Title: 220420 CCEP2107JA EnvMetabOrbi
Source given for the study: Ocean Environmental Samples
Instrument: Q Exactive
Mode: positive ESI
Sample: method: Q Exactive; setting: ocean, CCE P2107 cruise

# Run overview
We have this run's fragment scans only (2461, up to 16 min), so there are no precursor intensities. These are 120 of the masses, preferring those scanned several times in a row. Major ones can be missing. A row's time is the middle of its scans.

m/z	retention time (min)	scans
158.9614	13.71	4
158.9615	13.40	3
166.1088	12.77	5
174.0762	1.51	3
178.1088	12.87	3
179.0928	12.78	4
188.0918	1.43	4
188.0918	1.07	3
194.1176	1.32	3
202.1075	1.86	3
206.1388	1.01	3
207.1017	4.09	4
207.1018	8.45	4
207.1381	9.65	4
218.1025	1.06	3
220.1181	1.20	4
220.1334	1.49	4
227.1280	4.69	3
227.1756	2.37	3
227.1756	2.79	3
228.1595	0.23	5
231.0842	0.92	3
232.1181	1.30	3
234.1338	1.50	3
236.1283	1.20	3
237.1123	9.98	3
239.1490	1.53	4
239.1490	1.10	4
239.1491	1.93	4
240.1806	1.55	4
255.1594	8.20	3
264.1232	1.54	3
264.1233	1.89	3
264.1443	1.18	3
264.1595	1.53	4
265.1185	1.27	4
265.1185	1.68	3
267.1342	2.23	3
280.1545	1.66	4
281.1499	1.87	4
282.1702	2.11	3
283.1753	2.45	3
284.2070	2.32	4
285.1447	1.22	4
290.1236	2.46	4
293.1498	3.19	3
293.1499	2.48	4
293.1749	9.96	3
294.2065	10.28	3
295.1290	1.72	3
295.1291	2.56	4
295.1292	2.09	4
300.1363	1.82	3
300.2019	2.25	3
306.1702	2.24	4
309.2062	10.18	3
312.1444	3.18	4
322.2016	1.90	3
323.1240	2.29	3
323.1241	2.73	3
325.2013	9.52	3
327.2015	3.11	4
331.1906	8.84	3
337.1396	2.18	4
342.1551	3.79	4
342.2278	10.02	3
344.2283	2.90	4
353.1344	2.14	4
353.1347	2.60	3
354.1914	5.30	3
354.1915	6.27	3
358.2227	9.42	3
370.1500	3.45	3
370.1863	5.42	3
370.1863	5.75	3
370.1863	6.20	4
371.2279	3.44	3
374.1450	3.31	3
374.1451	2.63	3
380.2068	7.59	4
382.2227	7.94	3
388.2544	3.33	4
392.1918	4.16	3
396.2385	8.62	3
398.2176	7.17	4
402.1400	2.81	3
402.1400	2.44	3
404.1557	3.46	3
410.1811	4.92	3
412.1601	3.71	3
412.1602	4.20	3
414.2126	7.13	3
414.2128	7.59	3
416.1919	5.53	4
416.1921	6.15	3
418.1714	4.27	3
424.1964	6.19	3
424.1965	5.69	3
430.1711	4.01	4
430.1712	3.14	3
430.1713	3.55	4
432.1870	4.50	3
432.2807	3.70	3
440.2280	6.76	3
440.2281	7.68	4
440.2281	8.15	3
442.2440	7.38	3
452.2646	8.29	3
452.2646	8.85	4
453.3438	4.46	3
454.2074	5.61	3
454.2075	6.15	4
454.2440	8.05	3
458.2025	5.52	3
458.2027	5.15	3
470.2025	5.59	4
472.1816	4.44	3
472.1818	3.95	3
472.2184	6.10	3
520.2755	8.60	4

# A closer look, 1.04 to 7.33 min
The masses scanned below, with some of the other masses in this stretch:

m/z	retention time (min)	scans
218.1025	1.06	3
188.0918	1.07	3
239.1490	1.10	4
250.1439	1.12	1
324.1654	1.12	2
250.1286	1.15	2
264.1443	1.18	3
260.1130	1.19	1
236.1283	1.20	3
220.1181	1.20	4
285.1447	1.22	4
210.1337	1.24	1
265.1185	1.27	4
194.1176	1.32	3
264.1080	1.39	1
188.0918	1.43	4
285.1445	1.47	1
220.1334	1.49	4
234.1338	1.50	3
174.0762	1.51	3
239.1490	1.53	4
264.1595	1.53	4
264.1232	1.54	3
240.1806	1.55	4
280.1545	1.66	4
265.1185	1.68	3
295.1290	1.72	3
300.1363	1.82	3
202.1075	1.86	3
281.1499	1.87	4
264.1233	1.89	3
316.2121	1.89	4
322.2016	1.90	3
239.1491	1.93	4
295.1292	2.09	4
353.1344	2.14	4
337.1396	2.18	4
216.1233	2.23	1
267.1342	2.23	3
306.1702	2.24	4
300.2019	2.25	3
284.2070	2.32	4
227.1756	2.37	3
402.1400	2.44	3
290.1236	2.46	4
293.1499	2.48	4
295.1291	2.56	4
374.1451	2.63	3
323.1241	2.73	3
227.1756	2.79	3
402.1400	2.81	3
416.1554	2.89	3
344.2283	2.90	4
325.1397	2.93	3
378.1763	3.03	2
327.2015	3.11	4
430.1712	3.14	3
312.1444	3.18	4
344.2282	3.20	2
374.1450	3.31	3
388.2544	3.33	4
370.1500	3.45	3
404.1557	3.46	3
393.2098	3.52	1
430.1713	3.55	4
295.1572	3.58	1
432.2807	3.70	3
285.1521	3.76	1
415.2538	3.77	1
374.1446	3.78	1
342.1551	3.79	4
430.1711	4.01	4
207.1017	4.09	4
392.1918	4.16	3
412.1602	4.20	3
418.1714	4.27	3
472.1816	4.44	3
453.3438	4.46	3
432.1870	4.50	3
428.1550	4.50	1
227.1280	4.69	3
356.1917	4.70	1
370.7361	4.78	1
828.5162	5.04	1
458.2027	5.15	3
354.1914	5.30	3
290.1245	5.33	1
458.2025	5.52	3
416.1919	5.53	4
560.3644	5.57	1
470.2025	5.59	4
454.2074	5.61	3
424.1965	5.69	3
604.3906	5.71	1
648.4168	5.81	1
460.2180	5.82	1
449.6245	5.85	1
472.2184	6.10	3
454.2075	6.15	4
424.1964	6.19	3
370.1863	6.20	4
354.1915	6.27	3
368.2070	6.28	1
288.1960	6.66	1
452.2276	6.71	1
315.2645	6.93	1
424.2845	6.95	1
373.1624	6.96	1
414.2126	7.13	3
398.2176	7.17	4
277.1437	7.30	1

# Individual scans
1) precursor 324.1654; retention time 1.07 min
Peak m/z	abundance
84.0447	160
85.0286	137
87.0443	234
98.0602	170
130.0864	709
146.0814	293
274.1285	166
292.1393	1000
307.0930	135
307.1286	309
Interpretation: Assigned ions: 292.1393 C12H22NO7+, 146.0814 C6H12NO3+, 130.0864 C6H12NO2+. C13H26NO8+; most likely C13H25NO8 as [M+H]+. No structure assigned. Confidence 0.94. Likely class: Organooxygen compounds.

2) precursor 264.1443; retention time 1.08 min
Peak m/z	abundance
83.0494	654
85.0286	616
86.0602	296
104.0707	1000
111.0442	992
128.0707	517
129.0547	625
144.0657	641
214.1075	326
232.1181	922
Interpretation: Fragments: 232.1181 C10H18NO5+, 144.0657 C6H10NO3+, 129.0547 C6H9O3+, 111.0442 C6H7O2+, 104.0707 C4H10NO2+, 83.0494 C5H7O+. C11H22NO6+; most likely C11H21NO6 as [M+H]+. No structure assigned. Confidence 0.96. Likely class: Organooxygen compounds.

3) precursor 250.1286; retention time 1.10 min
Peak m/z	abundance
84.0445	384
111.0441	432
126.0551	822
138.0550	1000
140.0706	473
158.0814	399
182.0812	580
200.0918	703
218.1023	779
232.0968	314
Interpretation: Assigned product ions: 218.1023 C9H16NO5+, 138.0550 C7H8NO2+, 126.0551 C6H8NO2+. C10H20NO6+; most likely C10H19NO6 as [M+H]+. No structure assigned. Confidence 0.92.

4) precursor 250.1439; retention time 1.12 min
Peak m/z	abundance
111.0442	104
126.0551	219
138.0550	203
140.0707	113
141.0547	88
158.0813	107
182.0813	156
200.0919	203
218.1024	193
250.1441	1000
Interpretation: Peaks explained: 182.0813 C9H12NO3+, 140.0707 C7H10NO2+, 138.0550 C7H8NO2+, 126.0551 C6H8NO2+. Ion formula C14H20NO3+; adduct and structure open. Confidence 1.00.

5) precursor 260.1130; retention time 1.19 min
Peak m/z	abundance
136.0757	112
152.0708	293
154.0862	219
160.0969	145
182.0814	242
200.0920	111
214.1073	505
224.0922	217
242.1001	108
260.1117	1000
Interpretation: C11H18NO6+; most likely C11H17NO6 as [M+H]+. No structure assigned. Confidence 0.94.

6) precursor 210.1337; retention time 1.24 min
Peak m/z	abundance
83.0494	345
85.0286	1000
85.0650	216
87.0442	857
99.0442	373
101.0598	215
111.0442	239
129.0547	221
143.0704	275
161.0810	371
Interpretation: Peaks explained: 99.0442 C5H7O2+, 87.0442 C4H7O2+, 85.0286 C4H5O2+. C8H20NO5+; most likely C8H16O5 as [M+NH4]+. No structure assigned. Confidence 0.99.

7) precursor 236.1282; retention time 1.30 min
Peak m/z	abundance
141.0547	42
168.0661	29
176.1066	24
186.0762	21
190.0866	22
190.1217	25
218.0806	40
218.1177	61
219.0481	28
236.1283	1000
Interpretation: Ion formula C13H18NO3+; adduct and structure open. Confidence 1.00.

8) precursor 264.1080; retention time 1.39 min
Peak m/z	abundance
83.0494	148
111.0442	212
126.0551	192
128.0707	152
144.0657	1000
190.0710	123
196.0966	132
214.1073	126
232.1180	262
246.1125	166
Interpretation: Assigned product ions: 144.0657 C6H10NO3+, 126.0551 C6H8NO2+, 111.0442 C6H7O2+. C10H18NO7+; most likely C10H17NO7 as [M+H]+. No structure assigned. Confidence 0.85.

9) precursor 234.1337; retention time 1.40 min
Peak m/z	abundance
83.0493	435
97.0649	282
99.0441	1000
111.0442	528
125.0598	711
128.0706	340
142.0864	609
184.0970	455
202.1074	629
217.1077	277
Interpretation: Fragment formulas: 202.1074 C9H16NO4+, 184.0970 C9H14NO3+, 142.0864 C7H12NO2+, 125.0598 C7H9O2+, 111.0442 C6H7O2+, 99.0441 C5H7O2+. Ion formula C10H20NO5+; adduct and structure open. Confidence 1.00. Likely class: Organooxygen compounds.

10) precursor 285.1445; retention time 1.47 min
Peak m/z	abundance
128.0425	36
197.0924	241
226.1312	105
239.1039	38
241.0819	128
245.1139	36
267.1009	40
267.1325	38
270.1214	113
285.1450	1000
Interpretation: Fragments: 241.0819 C10H13N2O5+, 239.1039 C11H15N2O4+, 197.0924 C9H13N2O3+. Ion formula C13H21N2O5+; adduct and structure open. Confidence 0.99. Likely class: Carboxylic acids and derivatives.

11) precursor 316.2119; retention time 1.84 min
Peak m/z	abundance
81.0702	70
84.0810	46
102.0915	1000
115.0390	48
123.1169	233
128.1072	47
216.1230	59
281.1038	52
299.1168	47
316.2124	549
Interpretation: Peaks explained: 123.1169 C9H15+, 102.0915 C5H12NO+, 81.0702 C6H9+. C16H30NO5+; most likely C16H29NO5 as [M+H]+. No structure assigned. Confidence 0.86.

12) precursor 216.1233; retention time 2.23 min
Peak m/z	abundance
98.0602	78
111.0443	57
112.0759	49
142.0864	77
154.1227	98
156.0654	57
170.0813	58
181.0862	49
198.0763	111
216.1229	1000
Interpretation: Neutral losses: H2O + NH3 to 181.0862, C2H6O to 170.0813. Fragment formulas: 154.1227 C9H16NO+, 142.0864 C7H12NO2+, 98.0602 C5H8NO+. Ion formula C10H18NO4+; adduct and structure open. Confidence 1.00.

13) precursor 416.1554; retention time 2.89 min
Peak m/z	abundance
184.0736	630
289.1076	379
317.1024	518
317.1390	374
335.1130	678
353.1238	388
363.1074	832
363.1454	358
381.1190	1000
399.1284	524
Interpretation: Level 4: C18H26NO10+.

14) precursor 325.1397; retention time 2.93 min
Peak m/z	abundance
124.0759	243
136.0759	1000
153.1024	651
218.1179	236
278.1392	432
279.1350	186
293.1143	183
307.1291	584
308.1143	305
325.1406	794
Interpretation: Peaks explained: 153.1024 C8H13N2O+, 136.0759 C8H10NO+. Ion formula C15H21N2O6+; adduct and structure open. Confidence 0.99.

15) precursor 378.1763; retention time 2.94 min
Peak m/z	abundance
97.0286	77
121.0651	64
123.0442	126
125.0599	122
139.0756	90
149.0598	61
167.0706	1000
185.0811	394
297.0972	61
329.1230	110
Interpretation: Fragments: 185.0811 C9H13O4+, 167.0706 C9H11O3+, 125.0599 C7H9O2+, 123.0442 C7H7O2+. C16H28NO9+; most likely C16H24O9 as [M+NH4]+. No structure assigned. Confidence 0.95.

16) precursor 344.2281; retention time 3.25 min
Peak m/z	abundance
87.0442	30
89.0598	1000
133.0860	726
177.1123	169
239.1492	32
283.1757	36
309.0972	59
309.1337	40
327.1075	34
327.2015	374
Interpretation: Neutral losses: NH3 to 327.2015. Assigned product ions: 327.2015 C14H31O8+, 177.1123 C8H17O4+, 133.0860 C6H13O3+, 89.0598 C4H9O2+. Likely heptaethylene glycol, OCCOCCOCCOCCOCCOCCOCCO or a close isomer (C14H30O8, [M+NH4]+). Confidence 0.90.
Candidates for C14H30O8 [M+NH4]+, with the chance of each: 15% heptaethylene glycol, OCCOCCOCCOCCOCCOCCOCCO; 85% other

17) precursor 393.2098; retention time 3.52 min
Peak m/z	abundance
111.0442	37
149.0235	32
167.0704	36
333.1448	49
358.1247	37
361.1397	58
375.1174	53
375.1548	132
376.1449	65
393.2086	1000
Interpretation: Tentative composition C16H34NaO9+. Another ion of the same compound would help confirm this.

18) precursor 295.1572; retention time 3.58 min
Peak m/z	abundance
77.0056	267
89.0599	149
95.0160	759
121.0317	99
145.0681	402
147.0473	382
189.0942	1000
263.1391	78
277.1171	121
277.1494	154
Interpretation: Candidate ion formulas, none certain: C13H27O5S+, score 0.86. The first would be C13H26O5S as [M+H]+. If C13H27O5S+: assigned product ions: 189.0942 C9H17O2S+, 145.0681 C7H13OS+, 95.0160 C2H7O2S+.

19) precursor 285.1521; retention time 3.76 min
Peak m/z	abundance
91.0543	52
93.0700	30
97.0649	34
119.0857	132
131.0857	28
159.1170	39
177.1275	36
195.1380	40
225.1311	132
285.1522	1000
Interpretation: Neutral losses: C2H4O2 to 225.1311. Tentative composition C15H25O3S+. Confidence 0.85.

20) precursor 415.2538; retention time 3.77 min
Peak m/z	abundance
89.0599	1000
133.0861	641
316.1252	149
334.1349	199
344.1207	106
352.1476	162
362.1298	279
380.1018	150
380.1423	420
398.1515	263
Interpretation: Fragments: 133.0861 C6H13O3+, 89.0599 C4H9O2+. Likely Nonaethylene glycol, OCCOCCOCCOCCOCCOCCOCCOCCOCCO or a close isomer (C18H38O10, [M+H]+).

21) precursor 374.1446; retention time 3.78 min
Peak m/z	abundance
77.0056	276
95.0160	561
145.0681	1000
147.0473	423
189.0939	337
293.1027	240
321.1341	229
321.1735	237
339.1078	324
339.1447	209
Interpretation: Neutral losses: H2O + NH3 to 339.1078. Fragments: 339.1078 C16H19O8+, 293.1027 C15H17O6+. C16H24NO9+; most likely C16H20O9 as [M+NH4]+. No structure assigned. Much of the strong signal is not assigned to this ion.

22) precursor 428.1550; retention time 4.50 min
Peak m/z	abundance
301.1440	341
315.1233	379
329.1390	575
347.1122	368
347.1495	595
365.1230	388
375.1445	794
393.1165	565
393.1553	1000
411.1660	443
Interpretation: Fragment formulas: 365.1230 C18H21O8+, 347.1122 C18H19O7+, 315.1233 C18H19O5+, 301.1440 C18H21O4+. C19H26NO10+; most likely C19H22O10 as [M+NH4]+. No structure assigned. Confidence 0.91.

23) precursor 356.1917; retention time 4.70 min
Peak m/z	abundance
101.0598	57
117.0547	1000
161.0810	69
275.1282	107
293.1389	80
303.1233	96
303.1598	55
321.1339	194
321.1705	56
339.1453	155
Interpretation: Assigned ions: 161.0810 C7H13O4+, 117.0547 C5H9O3+. Tentatively COC(=O)COCCOCCOCCOCCOCC(=O)OC or a related isomer (C14H26O9, [M+NH4]+). Confidence 0.51.
Candidates for C14H26O9 [M+NH4]+, with the chance of each: 8% COC(=O)COCCOCCOCCOCCOCC(=O)OC; 5% O=C(O)CCOCCOCCOCCOCCOCCC(=O)O; 87% other

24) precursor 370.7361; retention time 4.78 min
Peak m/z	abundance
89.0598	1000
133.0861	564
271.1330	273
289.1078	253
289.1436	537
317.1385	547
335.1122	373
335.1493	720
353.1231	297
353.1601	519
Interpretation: Small ions: 133.0861 C6H13O3+, 89.0598 C4H9O2+.

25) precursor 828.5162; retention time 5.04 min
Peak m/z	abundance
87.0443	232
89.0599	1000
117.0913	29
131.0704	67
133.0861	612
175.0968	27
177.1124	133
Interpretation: Likely OCCOCCOCCOCCOCCOCCOCCOCCOCCOCCOCCOCCOCCOCCOCCOCCOCCOCCO (C36H74O19, [M+NH4]+). Confidence 0.70. Likely class: Organooxygen compounds.
Candidates for C36H74O19 [M+NH4]+, with the chance of each: 70% OCCOCCOCCOCCOCCOCCOCCOCCOCCOCCOCCOCCOCCOCCOCCOCCOCCOCCO; 30% other

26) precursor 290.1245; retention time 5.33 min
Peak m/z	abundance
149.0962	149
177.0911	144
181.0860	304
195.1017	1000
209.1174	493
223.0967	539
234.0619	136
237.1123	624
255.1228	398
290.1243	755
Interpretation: Neutral losses: C4H8 to 234.0619.

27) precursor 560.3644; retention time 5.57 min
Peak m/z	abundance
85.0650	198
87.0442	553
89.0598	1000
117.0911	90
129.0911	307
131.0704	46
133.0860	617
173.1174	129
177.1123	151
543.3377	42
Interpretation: Fragments: 177.1123 C8H17O4+, 133.0860 C6H13O3+, 129.0911 C7H13O2+, 89.0598 C4H9O2+, 87.0442 C4H7O2+, 85.0650 C5H9O+. [M+NH4]+ of C25H50O12; best candidate, uncertain: C=CCOCCOCCOCCOCCOCCOCCOCCOCCOCCOCCOCCO. Confidence 0.62. Likely class: Organooxygen compounds.
Candidates for C25H50O12 [M+NH4]+, with the chance of each: 62% C=CCOCCOCCOCCOCCOCCOCCOCCOCCOCCOCCOCCO; 38% other

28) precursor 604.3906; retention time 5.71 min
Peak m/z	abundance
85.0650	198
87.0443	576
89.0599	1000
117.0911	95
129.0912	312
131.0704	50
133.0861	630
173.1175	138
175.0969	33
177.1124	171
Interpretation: Fragment formulas: 133.0861 C6H13O3+, 129.0912 C7H13O2+, 89.0599 C4H9O2+, 87.0443 C4H7O2+. [M+NH4]+ of C27H54O13; best candidate, uncertain: C=CCOCCOCCOCCOCCOCCOCCOCCOCCOCCOCCOCCOCCO. Confidence 0.56.
Candidates for C27H54O13 [M+NH4]+, with the chance of each: 56% C=CCOCCOCCOCCOCCOCCOCCOCCOCCOCCOCCOCCOCCO; 44% other

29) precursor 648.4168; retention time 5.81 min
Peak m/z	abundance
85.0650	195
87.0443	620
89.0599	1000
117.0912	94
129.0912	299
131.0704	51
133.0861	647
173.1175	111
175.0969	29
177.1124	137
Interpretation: Fragments: 177.1124 C8H17O4+, 133.0861 C6H13O3+, 129.0912 C7H13O2+, 89.0599 C4H9O2+, 87.0443 C4H7O2+, 85.0650 C5H9O+. [M+NH4]+ of C29H58O14; best candidate, uncertain: C=CCOCCOCCOCCOCCOCCOCCOCCOCCOCCOCCOCCOCCOCCO. Confidence 0.50. Likely class: Organooxygen compounds.
Candidates for C29H58O14 [M+NH4]+, with the chance of each: 50% C=CCOCCOCCOCCOCCOCCOCCOCCOCCOCCOCCOCCOCCOCCO; 3% C=C(C)OCCOCCOCCOCCOCCOCCOCCOCCOCCOCCOCCOCCOCCO (in silico); 47% other

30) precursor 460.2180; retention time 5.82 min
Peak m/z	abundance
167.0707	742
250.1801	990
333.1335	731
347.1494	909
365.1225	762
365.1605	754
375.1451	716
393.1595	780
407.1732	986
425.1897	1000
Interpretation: Assigned product ions: 347.1494 C19H23O6+, 250.1801 C15H24NO2+. Ion formula C21H34NO10+; adduct and structure open. Confidence 0.97.

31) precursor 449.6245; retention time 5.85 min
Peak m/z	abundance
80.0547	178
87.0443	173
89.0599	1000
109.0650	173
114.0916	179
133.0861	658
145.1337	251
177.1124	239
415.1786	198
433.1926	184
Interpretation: Small ions: 145.1337 C7H17N2O+, 133.0861 C6H13O3+, 114.0916 C6H12NO+, 89.0599 C4H9O2+, 87.0443 C4H7O2+.

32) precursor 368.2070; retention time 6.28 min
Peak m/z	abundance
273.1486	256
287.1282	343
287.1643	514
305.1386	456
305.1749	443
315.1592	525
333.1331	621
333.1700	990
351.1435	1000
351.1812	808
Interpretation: Neutral losses: NH3 to 351.1812, H2O + NH3 to 333.1700. Fragment formulas: 351.1812 C19H27O6+, 333.1700 C19H25O5+, 315.1592 C19H23O4+. C19H30NO6+; most likely C19H26O6 as [M+NH4]+. No structure assigned. Confidence 0.97.

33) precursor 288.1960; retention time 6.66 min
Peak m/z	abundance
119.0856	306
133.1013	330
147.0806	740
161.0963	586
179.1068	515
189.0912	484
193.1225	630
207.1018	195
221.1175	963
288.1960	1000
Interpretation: Peaks explained: 193.1225 C12H17O2+, 161.0963 C11H13O+, 147.0806 C10H11O+. Tentative composition C18H26NO2+. Confidence 0.83.

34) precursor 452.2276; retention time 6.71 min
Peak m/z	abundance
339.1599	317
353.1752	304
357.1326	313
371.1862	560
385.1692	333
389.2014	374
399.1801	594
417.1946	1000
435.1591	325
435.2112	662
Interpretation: Fragments: 399.1801 C23H27O6+, 371.1862 C22H27O5+, 357.1326 C20H21O6+, 339.1599 C21H23O4+. C23H34NO8+; most likely C23H30O8 as [M+NH4]+. No structure assigned. Confidence 0.95.

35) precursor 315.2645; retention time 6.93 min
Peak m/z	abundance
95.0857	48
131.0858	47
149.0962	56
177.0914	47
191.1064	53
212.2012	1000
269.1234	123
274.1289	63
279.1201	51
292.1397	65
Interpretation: Assigned ions: 212.2012 C13H26NO+, 149.0962 C10H13O+, 95.0857 C7H11+. C17H35N2O3+; most likely C17H34N2O3 as [M+H]+. No structure assigned. Confidence 0.79.
Candidates, with the chance of each: 20% 2-[3-(decanoylamino)propyl-dimethylazaniumyl]acetate, CCCCCCCCCC(=O)NCCC[N+](C)(C)CC(=O)[O-] as [M+H]+; 8% carboxymethyl-[3-(decanoylamino)propyl]-dimethylazanium, CCCCCCCCCC(=O)NCCC[N+](C)(C)CC(=O)O as [M]+; 72% other

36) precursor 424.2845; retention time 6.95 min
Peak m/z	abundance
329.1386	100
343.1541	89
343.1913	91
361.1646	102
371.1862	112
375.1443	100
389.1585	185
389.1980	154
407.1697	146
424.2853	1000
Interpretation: Unknown.

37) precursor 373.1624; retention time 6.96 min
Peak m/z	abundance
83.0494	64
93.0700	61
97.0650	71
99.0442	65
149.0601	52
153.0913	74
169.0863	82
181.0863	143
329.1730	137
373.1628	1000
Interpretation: Neutral losses: CO2 to 329.1730. Fragment formulas: 329.1730 C18H26NaO4+, 181.0863 C10H13O3+, 169.0863 C9H13O3+. Tentative composition C19H26NaO6+. Confidence 0.80.

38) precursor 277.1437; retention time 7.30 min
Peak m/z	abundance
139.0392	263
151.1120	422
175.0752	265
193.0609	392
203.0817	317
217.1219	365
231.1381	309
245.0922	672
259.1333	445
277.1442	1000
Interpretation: Neutral losses: H2O to 259.1333, CH2O2 to 231.1381, C2H4O2 to 217.1219. Fragments: 259.1333 C16H19O3+, 217.1219 C14H17O2+, 151.1120 C10H15O+. Ion formula C16H21O4+; adduct and structure open. Confidence 1.00.

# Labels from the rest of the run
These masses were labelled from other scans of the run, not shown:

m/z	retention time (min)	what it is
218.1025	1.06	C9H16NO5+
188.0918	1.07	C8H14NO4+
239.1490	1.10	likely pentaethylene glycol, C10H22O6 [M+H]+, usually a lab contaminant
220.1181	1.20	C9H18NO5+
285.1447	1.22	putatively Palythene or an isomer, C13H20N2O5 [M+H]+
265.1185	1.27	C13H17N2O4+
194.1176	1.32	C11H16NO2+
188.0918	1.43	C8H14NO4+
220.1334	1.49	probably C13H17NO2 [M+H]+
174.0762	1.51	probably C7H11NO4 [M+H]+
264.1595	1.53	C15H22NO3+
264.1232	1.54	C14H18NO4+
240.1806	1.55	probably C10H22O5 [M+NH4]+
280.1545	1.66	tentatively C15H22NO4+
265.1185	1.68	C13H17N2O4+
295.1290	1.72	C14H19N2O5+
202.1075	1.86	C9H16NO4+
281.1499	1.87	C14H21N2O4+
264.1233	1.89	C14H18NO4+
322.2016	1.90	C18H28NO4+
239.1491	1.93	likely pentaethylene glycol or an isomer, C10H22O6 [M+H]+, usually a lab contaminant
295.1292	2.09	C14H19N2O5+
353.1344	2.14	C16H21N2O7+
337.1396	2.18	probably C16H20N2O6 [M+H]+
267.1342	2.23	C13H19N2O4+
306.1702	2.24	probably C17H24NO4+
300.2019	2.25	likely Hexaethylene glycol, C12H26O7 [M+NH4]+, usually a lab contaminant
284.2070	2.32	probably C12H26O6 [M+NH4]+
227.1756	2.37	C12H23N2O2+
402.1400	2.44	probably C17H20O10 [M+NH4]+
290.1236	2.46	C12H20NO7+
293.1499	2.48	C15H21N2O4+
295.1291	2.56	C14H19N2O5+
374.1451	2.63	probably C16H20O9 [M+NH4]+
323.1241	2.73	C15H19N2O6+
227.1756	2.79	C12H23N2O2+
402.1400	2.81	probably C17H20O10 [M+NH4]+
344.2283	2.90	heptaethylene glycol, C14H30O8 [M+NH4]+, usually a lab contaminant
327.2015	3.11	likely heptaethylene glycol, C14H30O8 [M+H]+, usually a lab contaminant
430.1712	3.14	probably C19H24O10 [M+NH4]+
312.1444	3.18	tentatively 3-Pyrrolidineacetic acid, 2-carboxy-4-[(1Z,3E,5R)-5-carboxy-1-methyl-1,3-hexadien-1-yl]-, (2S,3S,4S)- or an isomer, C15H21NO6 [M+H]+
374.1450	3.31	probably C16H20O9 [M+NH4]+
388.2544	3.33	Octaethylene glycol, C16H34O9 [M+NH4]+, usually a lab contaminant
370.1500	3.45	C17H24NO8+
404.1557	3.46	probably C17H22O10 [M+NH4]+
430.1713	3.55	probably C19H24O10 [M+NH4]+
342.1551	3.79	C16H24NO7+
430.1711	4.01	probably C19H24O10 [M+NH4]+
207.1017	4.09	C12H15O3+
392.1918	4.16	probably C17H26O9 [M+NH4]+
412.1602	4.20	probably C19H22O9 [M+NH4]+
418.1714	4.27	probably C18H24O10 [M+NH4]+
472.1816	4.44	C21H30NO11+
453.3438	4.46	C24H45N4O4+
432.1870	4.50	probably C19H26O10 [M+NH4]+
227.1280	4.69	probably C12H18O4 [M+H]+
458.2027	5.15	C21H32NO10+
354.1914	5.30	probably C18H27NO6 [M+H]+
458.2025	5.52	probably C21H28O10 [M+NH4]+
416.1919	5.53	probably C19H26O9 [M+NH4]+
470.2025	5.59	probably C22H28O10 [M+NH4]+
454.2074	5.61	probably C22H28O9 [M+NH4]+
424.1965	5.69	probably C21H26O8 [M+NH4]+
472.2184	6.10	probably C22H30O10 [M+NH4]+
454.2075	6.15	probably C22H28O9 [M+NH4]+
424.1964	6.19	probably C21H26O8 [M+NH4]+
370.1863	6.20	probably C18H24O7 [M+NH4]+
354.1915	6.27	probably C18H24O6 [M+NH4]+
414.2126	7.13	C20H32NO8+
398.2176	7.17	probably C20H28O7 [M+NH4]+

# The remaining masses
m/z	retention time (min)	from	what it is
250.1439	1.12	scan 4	C14H20NO3+
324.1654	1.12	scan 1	probably C13H25NO8 [M+H]+
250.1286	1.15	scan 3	probably C10H19NO6 [M+H]+
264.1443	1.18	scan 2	probably C11H21NO6 [M+H]+
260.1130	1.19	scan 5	probably C11H17NO6 [M+H]+
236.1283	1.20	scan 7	C13H18NO3+
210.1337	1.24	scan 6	probably C8H16O5 [M+NH4]+
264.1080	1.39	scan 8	probably C10H17NO7 [M+H]+
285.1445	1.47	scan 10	C13H21N2O5+
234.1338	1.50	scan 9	C10H20NO5+
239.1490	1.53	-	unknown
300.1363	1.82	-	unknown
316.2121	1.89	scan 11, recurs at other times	probably C16H29NO5 [M+H]+ (perhaps background, or a peak's tail)
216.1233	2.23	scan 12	C10H18NO4+
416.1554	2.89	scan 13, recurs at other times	C18H26NO10+ (perhaps background, or a peak's tail)
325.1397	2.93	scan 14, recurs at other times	C15H21N2O6+ (perhaps background, or a peak's tail)
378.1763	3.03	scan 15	probably C16H24O9 [M+NH4]+
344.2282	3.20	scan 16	likely heptaethylene glycol or an isomer, C14H30O8 [M+NH4]+, usually a lab contaminant
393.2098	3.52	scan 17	tentatively C16H34NaO9+
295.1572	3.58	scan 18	unknown
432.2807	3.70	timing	probably [M+NH4]+ of the molecule that gives 415.2538 (likely Nonaethylene glycol or an isomer), usually a lab contaminant
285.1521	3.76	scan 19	tentatively C15H25O3S+
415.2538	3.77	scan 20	likely Nonaethylene glycol or an isomer, C18H38O10 [M+H]+, usually a lab contaminant
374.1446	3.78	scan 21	probably C16H20O9 [M+NH4]+ (the spectrum may be mixed)
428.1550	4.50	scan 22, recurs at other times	probably C19H22O10 [M+NH4]+ (perhaps background, or a peak's tail)
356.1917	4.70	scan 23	tentatively COC(=O)COCCOCCOCCOCCOCC(=O)OC or an isomer, C14H26O9 [M+NH4]+, usually a lab contaminant
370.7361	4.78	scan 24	unknown
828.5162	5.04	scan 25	likely OCCOCCOCCOCCOCCOCCOCCOCCOCCOCCOCCOCCOCCOCCOCCOCCOCCOCCO, C36H74O19 [M+NH4]+, usually a lab contaminant
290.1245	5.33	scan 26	unknown
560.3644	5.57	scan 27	tentatively C=CCOCCOCCOCCOCCOCCOCCOCCOCCOCCOCCOCCO, C25H50O12 [M+NH4]+, usually a lab contaminant
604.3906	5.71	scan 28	tentatively C=CCOCCOCCOCCOCCOCCOCCOCCOCCOCCOCCOCCOCCO, C27H54O13 [M+NH4]+, usually a lab contaminant
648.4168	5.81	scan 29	tentatively C=CCOCCOCCOCCOCCOCCOCCOCCOCCOCCOCCOCCOCCOCCO, C29H58O14 [M+NH4]+, usually a lab contaminant
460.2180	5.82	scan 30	C21H34NO10+
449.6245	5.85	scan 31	unknown
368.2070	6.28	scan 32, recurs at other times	probably C19H26O6 [M+NH4]+ (perhaps background, or a peak's tail)
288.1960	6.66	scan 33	tentatively C18H26NO2+
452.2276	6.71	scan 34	probably C23H30O8 [M+NH4]+
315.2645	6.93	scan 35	probably C17H34N2O3 [M+H]+
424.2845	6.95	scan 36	unknown
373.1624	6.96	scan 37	tentatively C19H26NaO6+
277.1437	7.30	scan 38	C16H21O4+

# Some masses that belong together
- At 3.77 min, 2 masses probably come from one molecule, likely Nonaethylene glycol or an isomer (C18H38O10), usually a lab contaminant: 415.2538 [M+H]+ and 432.2807 [M+NH4]+.